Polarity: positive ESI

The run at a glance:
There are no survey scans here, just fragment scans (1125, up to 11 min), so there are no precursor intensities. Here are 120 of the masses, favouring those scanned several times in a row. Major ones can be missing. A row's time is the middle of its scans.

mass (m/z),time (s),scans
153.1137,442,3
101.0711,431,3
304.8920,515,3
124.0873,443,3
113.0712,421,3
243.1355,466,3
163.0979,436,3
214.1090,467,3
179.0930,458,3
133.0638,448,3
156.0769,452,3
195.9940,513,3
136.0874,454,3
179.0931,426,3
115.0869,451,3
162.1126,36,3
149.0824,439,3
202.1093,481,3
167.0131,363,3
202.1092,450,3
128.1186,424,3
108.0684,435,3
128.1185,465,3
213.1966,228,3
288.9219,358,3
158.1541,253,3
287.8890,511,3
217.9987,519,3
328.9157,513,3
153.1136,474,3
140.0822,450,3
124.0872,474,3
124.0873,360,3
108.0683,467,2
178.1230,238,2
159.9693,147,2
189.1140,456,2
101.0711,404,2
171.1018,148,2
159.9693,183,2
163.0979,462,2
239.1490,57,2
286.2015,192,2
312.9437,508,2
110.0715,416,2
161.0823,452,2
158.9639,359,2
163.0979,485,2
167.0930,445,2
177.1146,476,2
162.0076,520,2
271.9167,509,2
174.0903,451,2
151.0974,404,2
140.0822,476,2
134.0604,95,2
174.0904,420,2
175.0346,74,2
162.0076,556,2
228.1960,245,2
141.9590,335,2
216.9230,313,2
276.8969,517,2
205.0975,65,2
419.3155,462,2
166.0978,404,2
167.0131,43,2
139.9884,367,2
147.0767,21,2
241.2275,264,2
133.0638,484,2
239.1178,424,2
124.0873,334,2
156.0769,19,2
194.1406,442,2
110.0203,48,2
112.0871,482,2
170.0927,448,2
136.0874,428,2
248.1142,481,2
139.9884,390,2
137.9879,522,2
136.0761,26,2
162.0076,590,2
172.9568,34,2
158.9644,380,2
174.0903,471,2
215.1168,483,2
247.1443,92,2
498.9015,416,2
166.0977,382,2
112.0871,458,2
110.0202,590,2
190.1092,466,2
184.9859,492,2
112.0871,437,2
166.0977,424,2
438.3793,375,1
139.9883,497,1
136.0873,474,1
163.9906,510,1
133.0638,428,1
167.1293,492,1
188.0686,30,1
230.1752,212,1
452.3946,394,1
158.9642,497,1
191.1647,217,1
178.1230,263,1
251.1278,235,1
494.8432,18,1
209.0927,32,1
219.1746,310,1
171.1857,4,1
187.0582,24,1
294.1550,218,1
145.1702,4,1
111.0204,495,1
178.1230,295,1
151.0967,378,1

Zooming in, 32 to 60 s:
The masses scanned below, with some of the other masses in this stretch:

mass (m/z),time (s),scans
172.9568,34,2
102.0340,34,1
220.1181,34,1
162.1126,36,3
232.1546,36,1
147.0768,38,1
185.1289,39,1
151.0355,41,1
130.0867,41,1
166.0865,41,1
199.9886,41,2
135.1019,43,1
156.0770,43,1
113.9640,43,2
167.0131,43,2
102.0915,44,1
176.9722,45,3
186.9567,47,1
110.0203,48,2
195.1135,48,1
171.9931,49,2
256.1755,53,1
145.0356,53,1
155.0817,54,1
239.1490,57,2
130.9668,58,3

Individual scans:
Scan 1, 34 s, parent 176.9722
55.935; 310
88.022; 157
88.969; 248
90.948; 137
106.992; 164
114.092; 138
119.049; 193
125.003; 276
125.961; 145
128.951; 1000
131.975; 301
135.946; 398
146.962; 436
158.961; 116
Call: Likely inorganic or metal-containing ion. Confidence 0.80.

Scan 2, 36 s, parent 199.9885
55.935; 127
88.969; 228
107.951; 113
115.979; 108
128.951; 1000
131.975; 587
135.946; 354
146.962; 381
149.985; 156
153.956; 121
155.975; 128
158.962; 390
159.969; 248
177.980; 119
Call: Likely inorganic or metal-containing ion. Confidence 0.80.

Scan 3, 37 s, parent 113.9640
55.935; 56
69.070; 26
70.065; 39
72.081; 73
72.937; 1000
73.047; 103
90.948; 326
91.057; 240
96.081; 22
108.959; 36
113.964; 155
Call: Likely iron adduct ion: FeC2H4NO+. Confidence 0.97.

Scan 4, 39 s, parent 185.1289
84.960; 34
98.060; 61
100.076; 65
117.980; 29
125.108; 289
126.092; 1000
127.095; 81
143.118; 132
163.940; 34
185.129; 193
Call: [M+H]+ of C9H16N2O2; best candidate, uncertain: N-[3-(2-oxopyrrolidin-1-yl)propyl]acetamide, CC(=O)NCCCN1CCCC1=O. Confidence 0.51.
Annotated peaks: 98.060 C5H8NO+ (loss of C4H9NO); 100.076 C5H10NO+ (loss of C4H7NO); 125.108 C7H13N2+ (loss of C2H4O2); 126.092 C7H12NO+ (loss of C2H5NO); 143.118 C7H15N2O+ (loss of C2H2O); 185.129 C9H17N2O2+ (precursor)
Chance of each structure for C9H16N2O2 [M+H]+: N-[3-(2-oxopyrrolidin-1-yl)propyl]acetamide, CC(=O)NCCCN1CCCC1=O, p=51%; something else, p=49%

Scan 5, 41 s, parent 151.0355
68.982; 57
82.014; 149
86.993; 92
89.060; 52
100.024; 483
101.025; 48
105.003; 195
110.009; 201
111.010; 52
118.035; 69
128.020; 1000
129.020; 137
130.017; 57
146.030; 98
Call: Likely magnesium adduct ion: MgC5H7N2O2+. Confidence 0.79.

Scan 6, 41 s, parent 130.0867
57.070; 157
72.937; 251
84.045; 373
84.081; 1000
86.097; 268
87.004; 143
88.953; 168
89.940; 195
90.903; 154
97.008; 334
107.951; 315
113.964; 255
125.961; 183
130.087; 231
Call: Likely formula C6H11NO2 ([M+H]+, ion C6H12NO2+).

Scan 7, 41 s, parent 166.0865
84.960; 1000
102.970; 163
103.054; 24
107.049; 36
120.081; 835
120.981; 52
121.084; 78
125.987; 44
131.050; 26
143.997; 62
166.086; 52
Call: [M+H]+ of C9H11NO2, probably Phenylalanine, NC(Cc1ccccc1)C(=O)O. Some main peaks are unassigned, so the spectrum may be mixed.

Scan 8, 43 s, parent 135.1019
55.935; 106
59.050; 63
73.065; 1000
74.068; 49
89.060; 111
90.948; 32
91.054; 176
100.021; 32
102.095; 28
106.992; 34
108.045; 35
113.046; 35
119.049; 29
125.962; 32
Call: [M+H]+ of C6H14O3, probably 2-(2-Ethoxyethoxy)ethanol, CCOCCOCCO. Confidence 0.77. Likely class: Organooxygen compounds. This scan alone may not settle the call.
Annotated peaks: 59.050 C3H7O+ (loss of C3H8O2); 73.065 C4H9O+ (*CCOCC); 89.060 C4H9O2+ (loss of C2H6O)
Chance of each structure for C6H14O3 [M+H]+: 2-(2-Ethoxyethoxy)ethanol, CCOCCOCCO, p=77%; something else, p=23%

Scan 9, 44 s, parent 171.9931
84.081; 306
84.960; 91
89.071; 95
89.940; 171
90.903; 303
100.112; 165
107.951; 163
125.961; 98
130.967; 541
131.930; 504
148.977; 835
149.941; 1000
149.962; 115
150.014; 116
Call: Likely inorganic or metal-containing ion. Confidence 0.80.

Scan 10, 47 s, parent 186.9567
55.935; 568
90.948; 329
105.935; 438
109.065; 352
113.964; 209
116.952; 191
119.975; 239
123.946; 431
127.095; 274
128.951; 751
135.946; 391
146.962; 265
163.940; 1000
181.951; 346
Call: Likely inorganic or metal-containing ion. Confidence 0.80.

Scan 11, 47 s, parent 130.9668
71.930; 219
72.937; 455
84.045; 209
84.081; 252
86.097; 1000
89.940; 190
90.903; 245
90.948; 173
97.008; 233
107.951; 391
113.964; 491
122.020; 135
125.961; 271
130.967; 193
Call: Likely iron adduct ion: FeC2H5NO2+. Confidence 0.97.

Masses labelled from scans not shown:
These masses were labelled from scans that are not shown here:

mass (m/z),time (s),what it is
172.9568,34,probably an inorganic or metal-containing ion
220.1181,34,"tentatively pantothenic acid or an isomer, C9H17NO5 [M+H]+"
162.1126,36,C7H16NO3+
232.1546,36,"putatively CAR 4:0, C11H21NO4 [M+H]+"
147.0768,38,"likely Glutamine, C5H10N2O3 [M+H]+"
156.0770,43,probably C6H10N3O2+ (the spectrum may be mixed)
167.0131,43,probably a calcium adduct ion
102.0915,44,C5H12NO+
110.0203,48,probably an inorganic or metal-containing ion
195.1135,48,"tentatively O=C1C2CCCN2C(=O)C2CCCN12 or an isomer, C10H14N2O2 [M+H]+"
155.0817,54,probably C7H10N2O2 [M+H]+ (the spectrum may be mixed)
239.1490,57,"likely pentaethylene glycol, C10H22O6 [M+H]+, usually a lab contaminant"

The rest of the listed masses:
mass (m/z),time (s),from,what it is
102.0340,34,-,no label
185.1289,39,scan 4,"tentatively N-[3-(2-oxopyrrolidin-1-yl)propyl]acetamide, C9H16N2O2 [M+H]+"
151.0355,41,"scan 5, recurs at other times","probably a magnesium adduct ion (perhaps background, or a peak's tail)"
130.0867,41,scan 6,probably C6H11NO2 [M+H]+
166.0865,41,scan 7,"likely Phenylalanine, C9H11NO2 [M+H]+ (the spectrum may be mixed)"
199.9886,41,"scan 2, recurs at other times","probably an inorganic or metal-containing ion (perhaps background, or a peak's tail)"
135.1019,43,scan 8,"likely 2-(2-Ethoxyethoxy)ethanol, C6H14O3 [M+H]+, usually a lab contaminant"
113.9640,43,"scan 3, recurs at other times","probably an iron adduct ion (perhaps background, or a peak's tail)"
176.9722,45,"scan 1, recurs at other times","probably an inorganic or metal-containing ion (perhaps background, or a peak's tail)"
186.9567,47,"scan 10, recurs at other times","probably an inorganic or metal-containing ion (perhaps background, or a peak's tail)"
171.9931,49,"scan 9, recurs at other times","probably an inorganic or metal-containing ion (perhaps background, or a peak's tail)"
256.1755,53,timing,"probably [M+NH4]+ of the molecule that gives 239.1490 (likely pentaethylene glycol), usually a lab contaminant"
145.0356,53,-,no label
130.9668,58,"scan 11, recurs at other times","probably an iron adduct ion (perhaps background, or a peak's tail)"

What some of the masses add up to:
- At 57 s, 2 masses probably come from one molecule, likely pentaethylene glycol (C10H22O6), usually a lab contaminant: 239.1490 [M+H]+ and 256.1755 [M+NH4]+.